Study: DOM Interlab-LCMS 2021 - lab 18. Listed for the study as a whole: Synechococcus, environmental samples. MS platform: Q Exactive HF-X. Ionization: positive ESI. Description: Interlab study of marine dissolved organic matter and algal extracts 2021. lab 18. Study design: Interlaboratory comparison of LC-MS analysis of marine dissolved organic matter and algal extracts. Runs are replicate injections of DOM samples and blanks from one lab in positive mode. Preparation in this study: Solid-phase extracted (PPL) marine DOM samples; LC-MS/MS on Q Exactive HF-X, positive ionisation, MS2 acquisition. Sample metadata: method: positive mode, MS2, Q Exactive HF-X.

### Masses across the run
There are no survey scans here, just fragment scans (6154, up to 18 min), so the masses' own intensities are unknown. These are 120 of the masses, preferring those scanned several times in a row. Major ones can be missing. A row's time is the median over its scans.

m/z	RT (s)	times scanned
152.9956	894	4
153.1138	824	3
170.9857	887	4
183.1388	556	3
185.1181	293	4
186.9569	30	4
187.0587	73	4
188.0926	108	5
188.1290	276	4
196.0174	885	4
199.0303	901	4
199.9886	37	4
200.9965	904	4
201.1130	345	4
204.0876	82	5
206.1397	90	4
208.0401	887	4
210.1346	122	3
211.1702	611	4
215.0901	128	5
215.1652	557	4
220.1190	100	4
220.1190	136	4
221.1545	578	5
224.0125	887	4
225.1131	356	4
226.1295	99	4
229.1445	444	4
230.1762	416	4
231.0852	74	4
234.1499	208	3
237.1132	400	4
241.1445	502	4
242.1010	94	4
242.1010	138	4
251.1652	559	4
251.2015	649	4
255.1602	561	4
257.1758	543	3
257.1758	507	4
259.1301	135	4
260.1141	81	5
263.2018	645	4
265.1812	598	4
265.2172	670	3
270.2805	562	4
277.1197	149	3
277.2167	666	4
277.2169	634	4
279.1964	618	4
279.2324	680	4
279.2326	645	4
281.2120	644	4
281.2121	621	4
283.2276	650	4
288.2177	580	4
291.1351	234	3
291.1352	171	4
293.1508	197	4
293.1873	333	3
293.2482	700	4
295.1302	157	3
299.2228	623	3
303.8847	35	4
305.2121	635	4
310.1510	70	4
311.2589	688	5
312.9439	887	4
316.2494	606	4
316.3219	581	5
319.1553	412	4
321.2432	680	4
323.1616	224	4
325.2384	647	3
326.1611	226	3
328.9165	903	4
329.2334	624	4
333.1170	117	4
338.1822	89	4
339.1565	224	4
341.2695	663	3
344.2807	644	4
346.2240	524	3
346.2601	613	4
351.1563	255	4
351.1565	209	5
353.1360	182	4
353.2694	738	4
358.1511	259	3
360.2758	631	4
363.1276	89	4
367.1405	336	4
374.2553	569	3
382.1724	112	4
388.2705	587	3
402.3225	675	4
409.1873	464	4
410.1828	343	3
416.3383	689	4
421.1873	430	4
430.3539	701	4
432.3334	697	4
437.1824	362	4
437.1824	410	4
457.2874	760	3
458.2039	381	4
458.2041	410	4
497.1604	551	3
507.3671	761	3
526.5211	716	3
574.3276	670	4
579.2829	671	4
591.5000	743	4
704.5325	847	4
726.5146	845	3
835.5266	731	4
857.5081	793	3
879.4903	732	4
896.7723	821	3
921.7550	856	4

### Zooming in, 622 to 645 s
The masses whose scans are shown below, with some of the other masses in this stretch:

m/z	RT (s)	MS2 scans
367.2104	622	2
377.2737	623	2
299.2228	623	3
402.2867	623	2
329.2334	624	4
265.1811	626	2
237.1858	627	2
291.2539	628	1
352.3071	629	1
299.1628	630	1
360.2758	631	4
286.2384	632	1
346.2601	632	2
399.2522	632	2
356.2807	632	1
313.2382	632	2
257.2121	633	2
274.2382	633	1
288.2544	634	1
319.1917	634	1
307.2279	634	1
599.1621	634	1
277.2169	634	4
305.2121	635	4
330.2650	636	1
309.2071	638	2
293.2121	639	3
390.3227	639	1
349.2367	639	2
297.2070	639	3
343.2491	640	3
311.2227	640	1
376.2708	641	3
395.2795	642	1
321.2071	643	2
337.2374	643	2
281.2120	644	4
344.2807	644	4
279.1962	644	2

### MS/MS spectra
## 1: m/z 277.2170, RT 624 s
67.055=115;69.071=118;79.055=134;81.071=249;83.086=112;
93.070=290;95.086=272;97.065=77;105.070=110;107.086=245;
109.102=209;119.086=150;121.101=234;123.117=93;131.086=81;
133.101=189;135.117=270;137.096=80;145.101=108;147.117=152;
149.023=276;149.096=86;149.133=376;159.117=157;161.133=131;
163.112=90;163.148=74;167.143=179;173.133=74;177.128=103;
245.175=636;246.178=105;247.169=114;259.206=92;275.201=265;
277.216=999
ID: The ion is C18H29O2+. Possibly formed in the source. Estimated probability 1.00.
Assigned peaks:
m/z 277.216 C18H29O2+ precursor
m/z 259.206 C18H27O+ (loss of H2O)
m/z 247.169 C16H23O2+ (loss of C2H6)
m/z 177.128 C12H17O+
m/z 173.133 C13H17+
m/z 167.143 C11H19O+
m/z 163.148 C12H19+
m/z 163.112 C11H15O+
m/z 161.133 C12H17+
m/z 159.117 C12H15+
m/z 149.133 C11H17+
m/z 149.096 C10H13O+
m/z 147.117 C11H15+
m/z 145.101 C11H13+
m/z 137.096 C9H13O+
m/z 135.117 C10H15+
m/z 133.101 C10H13+
m/z 131.086 C10H11+
m/z 123.117 C9H15+
m/z 119.086 C9H11+
m/z 109.102 C8H13+
m/z 107.086 C8H11+
m/z 105.070 C8H9+
m/z 97.065 C6H9O+
m/z 95.086 C7H11+
m/z 93.070 C7H9+
m/z 83.086 C6H11+
m/z 81.071 C6H9+
m/z 79.055 C6H7+
m/z 69.071 C5H9+
m/z 67.055 C5H7+

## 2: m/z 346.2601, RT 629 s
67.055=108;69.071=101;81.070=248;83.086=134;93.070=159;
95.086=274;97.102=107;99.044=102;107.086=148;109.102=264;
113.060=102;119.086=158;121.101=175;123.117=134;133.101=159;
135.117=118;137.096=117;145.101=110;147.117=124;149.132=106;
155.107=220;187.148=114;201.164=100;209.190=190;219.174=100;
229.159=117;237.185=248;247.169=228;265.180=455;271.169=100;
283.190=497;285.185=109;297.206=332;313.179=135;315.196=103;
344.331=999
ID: Ion C18H36NO5+, likely [M+NH4]+ of C18H32O5; structure open. Estimated probability 0.82.
Assigned peaks:
m/z 297.206 C17H29O4+
m/z 283.190 C16H27O4+
m/z 265.180 C16H25O3+
m/z 247.169 C16H23O2+
m/z 237.185 C15H25O2+
m/z 229.159 C16H21O+
m/z 219.174 C15H23O+
m/z 209.190 C14H25O+
m/z 201.164 C15H21+
m/z 187.148 C14H19+
m/z 155.107 C9H15O2+
m/z 149.132 C11H17+
m/z 147.117 C11H15+
m/z 145.101 C11H13+
m/z 137.096 C9H13O+
m/z 135.117 C10H15+
m/z 133.101 C10H13+
m/z 123.117 C9H15+
m/z 119.086 C9H11+
m/z 113.060 C6H9O2+
m/z 109.102 C8H13+
m/z 107.086 C8H11+
m/z 99.044 C5H7O2+
m/z 97.102 C7H13+
m/z 95.086 C7H11+
m/z 93.070 C7H9+
m/z 83.086 C6H11+
m/z 81.070 C6H9+
m/z 69.071 C5H9+
m/z 67.055 C5H7+

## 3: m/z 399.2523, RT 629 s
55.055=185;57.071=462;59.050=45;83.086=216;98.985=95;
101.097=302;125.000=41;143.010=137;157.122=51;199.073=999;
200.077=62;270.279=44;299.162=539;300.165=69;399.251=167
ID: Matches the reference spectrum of Tri(butoxyethyl)phosphate. Formula C18H39O7P, ion [M+H]+, structure CCCCOCCOP(=O)(OCCOCCCC)OCCOCCCC.
Assigned peaks:
m/z 399.251 C18H40O7P+ precursor
m/z 299.162 C12H28O6P+
m/z 199.073 C6H16O5P+
m/z 143.010 C2H8O5P+
m/z 125.000 C2H6O4P+
m/z 101.097 C6H13O+
m/z 98.985 H4O4P+
m/z 83.086 C6H11+
m/z 59.050 C3H7O+
m/z 57.071 C4H9+
m/z 55.055 C4H7+

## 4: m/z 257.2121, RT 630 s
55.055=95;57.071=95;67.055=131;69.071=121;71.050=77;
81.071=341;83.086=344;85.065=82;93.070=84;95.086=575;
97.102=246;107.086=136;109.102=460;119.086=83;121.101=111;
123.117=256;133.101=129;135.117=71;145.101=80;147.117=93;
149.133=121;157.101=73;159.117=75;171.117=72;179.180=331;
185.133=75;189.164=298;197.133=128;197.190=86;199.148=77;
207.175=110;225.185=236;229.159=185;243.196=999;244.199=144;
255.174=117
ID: Ion C15H29O3+, likely [M+H]+ of C15H28O3; structure open. Estimated probability 0.95.
Assigned peaks:
m/z 243.196 C14H27O3+ (loss of CH2)
m/z 225.185 C14H25O2+ (loss of CH4O)
m/z 207.175 C14H23O+
m/z 197.190 C13H25O+ (loss of C2H4O2)
m/z 189.164 C14H21+
m/z 179.180 C13H23+ (loss of C2H6O3)
m/z 159.117 C12H15+
m/z 135.117 C10H15+
m/z 133.101 C10H13+
m/z 123.117 C9H15+
m/z 119.086 C9H11+
m/z 109.102 C8H13+
m/z 107.086 C8H11+
m/z 97.102 C7H13+
m/z 95.086 C7H11+
m/z 93.070 C7H9+
m/z 85.065 C5H9O+
m/z 83.086 C6H11+
m/z 81.071 C6H9+
m/z 71.050 C4H7O+
m/z 69.071 C5H9+
m/z 67.055 C5H7+
m/z 57.071 C4H9+
m/z 55.055 C4H7+

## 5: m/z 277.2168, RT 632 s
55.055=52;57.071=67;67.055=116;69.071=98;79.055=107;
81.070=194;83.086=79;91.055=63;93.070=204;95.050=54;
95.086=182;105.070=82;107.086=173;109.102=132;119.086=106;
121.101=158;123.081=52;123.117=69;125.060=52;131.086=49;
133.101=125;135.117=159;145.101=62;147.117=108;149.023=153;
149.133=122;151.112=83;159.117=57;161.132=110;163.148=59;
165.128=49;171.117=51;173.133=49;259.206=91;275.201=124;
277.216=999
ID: The ion is C18H29O2+. Estimated probability 1.00.
Assigned peaks:
m/z 277.216 C18H29O2+ precursor
m/z 259.206 C18H27O+ (loss of H2O)
m/z 173.133 C13H17+
m/z 165.128 C11H17O+
m/z 163.148 C12H19+
m/z 161.132 C12H17+
m/z 159.117 C12H15+
m/z 151.112 C10H15O+
m/z 149.133 C11H17+
m/z 147.117 C11H15+
m/z 145.101 C11H13+
m/z 135.117 C10H15+
m/z 133.101 C10H13+
m/z 131.086 C10H11+
m/z 125.060 C7H9O2+
m/z 123.117 C9H15+
m/z 123.081 C8H11O+
m/z 119.086 C9H11+
m/z 109.102 C8H13+
m/z 107.086 C8H11+
m/z 105.070 C8H9+
m/z 95.086 C7H11+
m/z 95.050 C6H7O+
m/z 93.070 C7H9+
m/z 91.055 C7H7+
m/z 83.086 C6H11+
m/z 81.070 C6H9+
m/z 79.055 C6H7+
m/z 69.071 C5H9+
m/z 67.055 C5H7+
m/z 57.071 C4H9+
m/z 55.055 C4H7+

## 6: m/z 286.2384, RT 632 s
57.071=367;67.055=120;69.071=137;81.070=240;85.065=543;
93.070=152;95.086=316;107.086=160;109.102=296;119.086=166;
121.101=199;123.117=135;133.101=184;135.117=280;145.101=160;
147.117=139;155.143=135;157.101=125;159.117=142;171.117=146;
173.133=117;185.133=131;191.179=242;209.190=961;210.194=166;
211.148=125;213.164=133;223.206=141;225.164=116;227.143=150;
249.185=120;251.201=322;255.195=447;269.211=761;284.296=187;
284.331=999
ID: Ion C16H32NO3+, likely [M+NH4]+ of C16H28O3; structure open. Estimated probability 0.96.
Assigned peaks:
m/z 269.211 C16H29O3+ (loss of NH3)
m/z 255.195 C15H27O3+ (loss of CH5N)
m/z 251.201 C16H27O2+ (loss of H2O + NH3)
m/z 223.206 C15H27O+ (loss of CH5NO2)
m/z 209.190 C14H25O+ (loss of C2H7NO2)
m/z 191.179 C14H23+
m/z 173.133 C13H17+
m/z 157.101 C12H13+
m/z 155.143 C10H19O+
m/z 147.117 C11H15+
m/z 145.101 C11H13+
m/z 135.117 C10H15+
m/z 133.101 C10H13+
m/z 123.117 C9H15+
m/z 119.086 C9H11+
m/z 109.102 C8H13+
m/z 107.086 C8H11+
m/z 95.086 C7H11+
m/z 93.070 C7H9+
m/z 85.065 C5H9O+
m/z 81.070 C6H9+
m/z 69.071 C5H9+
m/z 67.055 C5H7+
m/z 57.071 C4H9+

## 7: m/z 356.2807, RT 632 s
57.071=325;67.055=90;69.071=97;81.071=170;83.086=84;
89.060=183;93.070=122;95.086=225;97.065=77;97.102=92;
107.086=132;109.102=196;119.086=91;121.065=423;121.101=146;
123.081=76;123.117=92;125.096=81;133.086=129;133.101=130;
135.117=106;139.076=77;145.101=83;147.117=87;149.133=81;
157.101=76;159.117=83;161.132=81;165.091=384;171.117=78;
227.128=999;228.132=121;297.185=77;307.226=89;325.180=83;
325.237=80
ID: Ion C20H38NO4+, likely [M+NH4]+ of C20H34O4; structure open. Estimated probability 0.94.
Possible structures for C20H34O4 [M+NH4]+ (probability):
CC(C)(C)CC(C)(C)c1ccc(OCCOCCOCCO)cc1, p=0.44
2-[2-[2-(2,6-ditert-butylphenoxy)ethoxy]ethoxy]ethanol, CC(C)(C)c1cccc(C(C)(C)C)c1OCCOCCOCCO, p=0.06
not listed, p=0.50
Assigned peaks:
m/z 325.237 C19H33O4+ (loss of CH5N)
m/z 307.226 C19H31O3+
m/z 227.128 C12H19O4+
m/z 171.117 C13H15+
m/z 165.091 C10H13O2+
m/z 161.132 C12H17+
m/z 159.117 C12H15+
m/z 157.101 C12H13+
m/z 149.133 C11H17+
m/z 147.117 C11H15+
m/z 145.101 C11H13+
m/z 139.076 C8H11O2+
m/z 135.117 C10H15+
m/z 133.101 C10H13+
m/z 125.096 C8H13O+
m/z 123.117 C9H15+
m/z 123.081 C8H11O+
m/z 121.065 C8H9O+
m/z 119.086 C9H11+
m/z 109.102 C8H13+
m/z 107.086 C8H11+
m/z 97.102 C7H13+
m/z 97.065 C6H9O+
m/z 95.086 C7H11+
m/z 93.070 C7H9+
m/z 83.086 C6H11+
m/z 81.071 C6H9+
m/z 69.071 C5H9+
m/z 67.055 C5H7+
m/z 57.071 C4H9+

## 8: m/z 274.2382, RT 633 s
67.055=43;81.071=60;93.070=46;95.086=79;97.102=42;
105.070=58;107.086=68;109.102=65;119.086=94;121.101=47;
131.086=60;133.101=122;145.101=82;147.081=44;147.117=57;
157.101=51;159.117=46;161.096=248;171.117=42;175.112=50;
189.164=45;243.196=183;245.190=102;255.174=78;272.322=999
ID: Elutes with scan 4, and the two masses fit one molecule, C15H28O3, as [M+H]+ there and [M+NH4]+ here. The ion is then C15H32NO3+.

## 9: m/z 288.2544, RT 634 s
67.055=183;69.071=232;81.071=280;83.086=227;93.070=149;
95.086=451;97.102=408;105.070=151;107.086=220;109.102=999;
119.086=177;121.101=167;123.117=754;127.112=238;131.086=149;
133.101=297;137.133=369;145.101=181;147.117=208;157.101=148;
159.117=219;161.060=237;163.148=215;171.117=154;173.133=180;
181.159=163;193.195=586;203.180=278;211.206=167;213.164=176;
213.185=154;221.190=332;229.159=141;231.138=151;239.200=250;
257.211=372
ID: Ion C16H34NO3+, likely [M+NH4]+ of C16H30O3; structure open. Estimated probability 0.94.
Assigned peaks:
m/z 257.211 C15H29O3+ (loss of CH5N)
m/z 239.200 C15H27O2+
m/z 221.190 C15H25O+
m/z 213.185 C13H25O2+ (loss of C3H9NO)
m/z 211.206 C14H27O+ (loss of C2H7NO2)
m/z 203.180 C15H23+
m/z 193.195 C14H25+
m/z 147.117 C11H15+
m/z 145.101 C11H13+
m/z 137.133 C10H17+
m/z 133.101 C10H13+
m/z 131.086 C10H11+
m/z 127.112 C8H15O+
m/z 123.117 C9H15+
m/z 119.086 C9H11+
m/z 109.102 C8H13+
m/z 107.086 C8H11+
m/z 105.070 C8H9+
m/z 97.102 C7H13+
m/z 95.086 C7H11+
m/z 93.070 C7H9+
m/z 83.086 C6H11+
m/z 81.071 C6H9+
m/z 69.071 C5H9+
m/z 67.055 C5H7+

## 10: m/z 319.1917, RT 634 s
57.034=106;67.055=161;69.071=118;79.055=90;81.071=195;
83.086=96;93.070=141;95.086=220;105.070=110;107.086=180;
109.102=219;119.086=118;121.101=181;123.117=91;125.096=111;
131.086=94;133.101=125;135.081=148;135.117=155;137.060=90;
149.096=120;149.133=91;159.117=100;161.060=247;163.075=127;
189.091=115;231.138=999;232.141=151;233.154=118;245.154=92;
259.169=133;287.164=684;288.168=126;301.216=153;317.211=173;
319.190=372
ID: The ion is C19H27O4+. Estimated probability 1.00.
Assigned peaks:
m/z 319.190 C19H27O4+ precursor
m/z 287.164 C18H23O3+ (loss of CH4O)
m/z 259.169 C17H23O2+ (loss of C2H4O2)
m/z 245.154 C16H21O2+ (loss of C3H6O2)
m/z 233.154 C15H21O2+ (loss of C4H6O2)
m/z 231.138 C15H19O2+ (loss of C4H8O2)
m/z 189.091 C12H13O2+
m/z 163.075 C10H11O2+
m/z 161.060 C10H9O2+
m/z 159.117 C12H15+
m/z 149.133 C11H17+
m/z 149.096 C10H13O+
m/z 137.060 C8H9O2+
m/z 135.117 C10H15+
m/z 135.081 C9H11O+
m/z 133.101 C10H13+
m/z 131.086 C10H11+
m/z 125.096 C8H13O+
m/z 123.117 C9H15+
m/z 119.086 C9H11+
m/z 109.102 C8H13+
m/z 107.086 C8H11+
m/z 105.070 C8H9+
m/z 95.086 C7H11+
m/z 93.070 C7H9+
m/z 83.086 C6H11+
m/z 81.071 C6H9+
m/z 79.055 C6H7+
m/z 69.071 C5H9+
m/z 67.055 C5H7+
m/z 57.034 C3H5O+

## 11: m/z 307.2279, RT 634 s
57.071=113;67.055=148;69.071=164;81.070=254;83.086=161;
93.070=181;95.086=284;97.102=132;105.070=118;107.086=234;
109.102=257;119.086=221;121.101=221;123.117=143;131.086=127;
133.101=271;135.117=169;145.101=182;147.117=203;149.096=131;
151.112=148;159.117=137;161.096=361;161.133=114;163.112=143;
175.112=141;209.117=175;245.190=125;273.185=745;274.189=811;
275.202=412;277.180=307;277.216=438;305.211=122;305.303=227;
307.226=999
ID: Ion C19H31O3+, likely [M+H]+ of C19H30O3; structure open. A better scan would help confirm this. Estimated probability 0.78.
Assigned peaks:
m/z 307.226 C19H31O3+ precursor
m/z 277.216 C18H29O2+ (loss of CH2O)
m/z 277.180 C17H25O3+ (loss of C2H6)
m/z 275.202 C18H27O2+ (loss of CH4O)
m/z 273.185 C18H25O2+
m/z 245.190 C17H25O+ (loss of C2H6O2)
m/z 209.117 C12H17O3+ (loss of C7H14)
m/z 175.112 C12H15O+
m/z 163.112 C11H15O+
m/z 161.133 C12H17+
m/z 161.096 C11H13O+
m/z 159.117 C12H15+
m/z 151.112 C10H15O+
m/z 149.096 C10H13O+
m/z 147.117 C11H15+
m/z 145.101 C11H13+
m/z 135.117 C10H15+
m/z 133.101 C10H13+
m/z 131.086 C10H11+
m/z 123.117 C9H15+
m/z 119.086 C9H11+
m/z 109.102 C8H13+
m/z 107.086 C8H11+
m/z 105.070 C8H9+
m/z 97.102 C7H13+
m/z 95.086 C7H11+
m/z 93.070 C7H9+
m/z 83.086 C6H11+
m/z 81.070 C6H9+
m/z 69.071 C5H9+
m/z 67.055 C5H7+
m/z 57.071 C4H9+

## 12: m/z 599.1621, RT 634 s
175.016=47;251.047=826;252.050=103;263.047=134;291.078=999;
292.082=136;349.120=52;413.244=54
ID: Ion C30H33O9P2+, likely [M+H]+ of C30H32O9P2; structure open. Estimated probability 0.96. Class: Organic phosphoric acids and derivatives.
Possible structures for C30H32O9P2 [M+H]+ (probability):
CC(COP(=O)(Oc1ccccc1)Oc1ccccc1)OC(C)COP(=O)(Oc1ccccc1)Oc1ccccc1, p=0.11
O=P(OCCCOCCCOP(=O)(Oc1ccccc1)Oc1ccccc1)(Oc1ccccc1)Oc1ccccc1 (in silico), p=0.06
CC(COCC(C)OP(=O)(Oc1ccccc1)Oc1ccccc1)OP(=O)(Oc1ccccc1)Oc1ccccc1 (in silico), p=0.04
not listed, p=0.79
Assigned peaks:
m/z 263.047 C13H12O4P+
m/z 251.047 C12H12O4P+
m/z 175.016 C6H8O4P+

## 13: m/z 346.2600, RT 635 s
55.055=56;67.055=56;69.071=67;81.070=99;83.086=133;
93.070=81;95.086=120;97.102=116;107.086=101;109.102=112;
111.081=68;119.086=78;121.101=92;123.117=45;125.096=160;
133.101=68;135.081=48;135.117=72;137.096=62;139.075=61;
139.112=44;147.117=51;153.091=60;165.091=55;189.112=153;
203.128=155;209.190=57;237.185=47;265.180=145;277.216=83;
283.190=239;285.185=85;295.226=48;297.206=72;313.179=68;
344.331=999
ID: Ion C18H36NO5+, likely [M+NH4]+ of C18H32O5; structure open. Estimated probability 0.82.
Assigned peaks:
m/z 297.206 C17H29O4+
m/z 283.190 C16H27O4+
m/z 265.180 C16H25O3+
m/z 237.185 C15H25O2+
m/z 209.190 C14H25O+
m/z 203.128 C10H19O4+
m/z 189.112 C9H17O4+
m/z 165.091 C10H13O2+
m/z 153.091 C9H13O2+
m/z 147.117 C11H15+
m/z 139.112 C9H15O+
m/z 139.075 C8H11O2+
m/z 137.096 C9H13O+
m/z 135.117 C10H15+
m/z 135.081 C9H11O+
m/z 133.101 C10H13+
m/z 125.096 C8H13O+
m/z 123.117 C9H15+
m/z 119.086 C9H11+
m/z 111.081 C7H11O+
m/z 109.102 C8H13+
m/z 107.086 C8H11+
m/z 97.102 C7H13+
m/z 95.086 C7H11+
m/z 93.070 C7H9+
m/z 83.086 C6H11+
m/z 81.070 C6H9+
m/z 69.071 C5H9+
m/z 67.055 C5H7+
m/z 55.055 C4H7+

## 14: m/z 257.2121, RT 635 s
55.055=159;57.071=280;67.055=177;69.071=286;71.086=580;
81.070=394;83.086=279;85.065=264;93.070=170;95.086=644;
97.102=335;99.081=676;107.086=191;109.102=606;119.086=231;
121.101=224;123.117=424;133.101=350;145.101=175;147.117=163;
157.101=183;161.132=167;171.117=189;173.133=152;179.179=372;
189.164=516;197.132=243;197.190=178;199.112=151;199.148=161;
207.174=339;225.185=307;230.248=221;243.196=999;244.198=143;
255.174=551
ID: Ion C15H29O3+, likely [M+H]+ of C15H28O3; structure open. Estimated probability 0.95.
Assigned peaks:
m/z 243.196 C14H27O3+ (loss of CH2)
m/z 225.185 C14H25O2+ (loss of CH4O)
m/z 207.174 C14H23O+
m/z 197.190 C13H25O+ (loss of C2H4O2)
m/z 189.164 C14H21+
m/z 179.179 C13H23+ (loss of C2H6O3)
m/z 173.133 C13H17+
m/z 161.132 C12H17+
m/z 133.101 C10H13+
m/z 123.117 C9H15+
m/z 119.086 C9H11+
m/z 109.102 C8H13+
m/z 107.086 C8H11+
m/z 99.081 C6H11O+
m/z 97.102 C7H13+
m/z 95.086 C7H11+
m/z 93.070 C7H9+
m/z 85.065 C5H9O+
m/z 83.086 C6H11+
m/z 81.070 C6H9+
m/z 71.086 C5H11+
m/z 69.071 C5H9+
m/z 67.055 C5H7+
m/z 57.071 C4H9+
m/z 55.055 C4H7+

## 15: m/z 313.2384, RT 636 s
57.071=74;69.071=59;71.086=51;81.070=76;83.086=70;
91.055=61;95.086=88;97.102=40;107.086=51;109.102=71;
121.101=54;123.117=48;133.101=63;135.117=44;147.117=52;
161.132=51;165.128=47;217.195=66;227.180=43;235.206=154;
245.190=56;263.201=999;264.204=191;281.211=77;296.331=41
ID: Tentatively the lipid FA 17:2;O2 methyl ester (C18H32O4, [M+H]+). Estimated probability 0.52.
Assigned peaks:
m/z 281.211 C17H29O3+ (loss of CH4O)
m/z 263.201 C17H27O2+
m/z 245.190 C17H25O+
m/z 235.206 C16H27O+ (loss of C2H6O3)
m/z 227.180 C17H23+
m/z 217.195 C16H25+
m/z 165.128 C11H17O+
m/z 161.132 C12H17+
m/z 147.117 C11H15+
m/z 135.117 C10H15+
m/z 133.101 C10H13+
m/z 123.117 C9H15+
m/z 109.102 C8H13+
m/z 107.086 C8H11+
m/z 97.102 C7H13+
m/z 95.086 C7H11+
m/z 91.055 C7H7+
m/z 83.086 C6H11+
m/z 81.070 C6H9+
m/z 71.086 C5H11+
m/z 69.071 C5H9+
m/z 57.071 C4H9+

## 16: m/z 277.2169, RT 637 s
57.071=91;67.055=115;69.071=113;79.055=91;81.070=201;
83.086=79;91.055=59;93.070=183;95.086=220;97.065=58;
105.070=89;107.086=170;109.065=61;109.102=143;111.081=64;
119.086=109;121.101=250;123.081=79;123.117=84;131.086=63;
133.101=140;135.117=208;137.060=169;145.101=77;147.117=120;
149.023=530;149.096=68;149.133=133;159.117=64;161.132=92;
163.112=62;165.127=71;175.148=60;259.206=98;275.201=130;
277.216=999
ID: The ion is C18H29O2+. Possibly formed in the source. Estimated probability 1.00.
Assigned peaks:
m/z 277.216 C18H29O2+ precursor
m/z 259.206 C18H27O+ (loss of H2O)
m/z 175.148 C13H19+
m/z 165.127 C11H17O+
m/z 163.112 C11H15O+
m/z 161.132 C12H17+
m/z 159.117 C12H15+
m/z 149.133 C11H17+
m/z 149.096 C10H13O+
m/z 147.117 C11H15+
m/z 145.101 C11H13+
m/z 137.060 C8H9O2+
m/z 135.117 C10H15+
m/z 133.101 C10H13+
m/z 131.086 C10H11+
m/z 123.117 C9H15+
m/z 123.081 C8H11O+
m/z 119.086 C9H11+
m/z 111.081 C7H11O+
m/z 109.102 C8H13+
m/z 109.065 C7H9O+
m/z 107.086 C8H11+
m/z 105.070 C8H9+
m/z 97.065 C6H9O+
m/z 95.086 C7H11+
m/z 93.070 C7H9+
m/z 91.055 C7H7+
m/z 83.086 C6H11+
m/z 81.070 C6H9+
m/z 79.055 C6H7+
m/z 69.071 C5H9+
m/z 67.055 C5H7+
m/z 57.071 C4H9+

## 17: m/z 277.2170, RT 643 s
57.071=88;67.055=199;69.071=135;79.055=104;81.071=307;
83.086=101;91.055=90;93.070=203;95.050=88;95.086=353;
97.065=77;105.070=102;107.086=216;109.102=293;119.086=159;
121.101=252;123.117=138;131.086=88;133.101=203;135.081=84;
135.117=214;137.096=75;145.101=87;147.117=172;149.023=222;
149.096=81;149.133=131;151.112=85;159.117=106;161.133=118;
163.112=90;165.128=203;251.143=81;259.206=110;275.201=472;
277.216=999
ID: The ion is C18H29O2+. Estimated probability 1.00.
Assigned peaks:
m/z 277.216 C18H29O2+ precursor
m/z 259.206 C18H27O+ (loss of H2O)
m/z 165.128 C11H17O+
m/z 163.112 C11H15O+
m/z 161.133 C12H17+
m/z 159.117 C12H15+
m/z 151.112 C10H15O+
m/z 149.133 C11H17+
m/z 149.096 C10H13O+
m/z 147.117 C11H15+
m/z 145.101 C11H13+
m/z 137.096 C9H13O+
m/z 135.117 C10H15+
m/z 135.081 C9H11O+
m/z 133.101 C10H13+
m/z 131.086 C10H11+
m/z 123.117 C9H15+
m/z 119.086 C9H11+
m/z 109.102 C8H13+
m/z 107.086 C8H11+
m/z 105.070 C8H9+
m/z 97.065 C6H9O+
m/z 95.086 C7H11+
m/z 95.050 C6H7O+
m/z 93.070 C7H9+
m/z 91.055 C7H7+
m/z 83.086 C6H11+
m/z 81.071 C6H9+
m/z 79.055 C6H7+
m/z 69.071 C5H9+
m/z 67.055 C5H7+
m/z 57.071 C4H9+

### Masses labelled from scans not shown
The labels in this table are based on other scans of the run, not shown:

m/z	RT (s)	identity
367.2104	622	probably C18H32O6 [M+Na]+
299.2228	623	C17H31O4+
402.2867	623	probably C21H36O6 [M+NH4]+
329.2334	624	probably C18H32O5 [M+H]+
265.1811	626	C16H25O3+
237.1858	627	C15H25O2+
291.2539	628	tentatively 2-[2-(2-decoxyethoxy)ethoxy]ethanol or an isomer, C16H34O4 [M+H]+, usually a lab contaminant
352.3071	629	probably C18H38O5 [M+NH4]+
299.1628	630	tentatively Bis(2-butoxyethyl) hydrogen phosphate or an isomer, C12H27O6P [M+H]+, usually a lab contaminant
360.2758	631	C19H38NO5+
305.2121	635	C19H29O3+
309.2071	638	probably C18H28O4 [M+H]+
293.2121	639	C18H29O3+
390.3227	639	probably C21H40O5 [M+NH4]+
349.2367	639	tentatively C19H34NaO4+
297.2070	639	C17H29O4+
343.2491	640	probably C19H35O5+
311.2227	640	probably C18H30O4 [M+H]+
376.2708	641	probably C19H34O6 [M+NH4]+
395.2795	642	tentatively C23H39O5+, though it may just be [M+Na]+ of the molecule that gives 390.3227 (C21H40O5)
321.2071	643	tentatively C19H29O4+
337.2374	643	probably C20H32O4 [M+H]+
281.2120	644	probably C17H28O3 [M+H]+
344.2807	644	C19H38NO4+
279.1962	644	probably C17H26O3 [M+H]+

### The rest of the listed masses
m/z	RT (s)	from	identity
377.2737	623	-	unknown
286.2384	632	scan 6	probably C16H28O3 [M+NH4]+
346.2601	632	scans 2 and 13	probably C18H32O5 [M+NH4]+
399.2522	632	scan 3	putatively Tri(butoxyethyl)phosphate, C18H39O7P [M+H]+, usually a lab contaminant
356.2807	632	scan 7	probably C20H34O4 [M+NH4]+
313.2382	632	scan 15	tentatively FA 17:2;O2 methyl ester, C18H32O4 [M+H]+
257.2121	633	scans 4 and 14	probably C15H28O3 [M+H]+
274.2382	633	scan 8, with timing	probably [M+NH4]+ of the molecule that gives 257.2121 (C15H28O3)
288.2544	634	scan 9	probably C16H30O3 [M+NH4]+
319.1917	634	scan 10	C19H27O4+
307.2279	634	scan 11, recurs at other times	probably C19H30O3 [M+H]+ (perhaps background, or a peak's tail)
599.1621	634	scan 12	probably C30H32O9P2 [M+H]+
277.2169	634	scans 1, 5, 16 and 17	C18H29O2+
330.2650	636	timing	probably [M+NH4]+ of the molecule that gives 313.2382 (tentatively FA 17:2;O2 methyl ester)

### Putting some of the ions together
- At 632 s, 2 masses probably come from one molecule, tentatively FA 17:2;O2 methyl ester (C18H32O4): 313.2382 [M+H]+ and 330.2650 [M+NH4]+.
- At 633 s, 2 masses probably come from one molecule, C15H28O3: 257.2121 [M+H]+ and 274.2382 [M+NH4]+.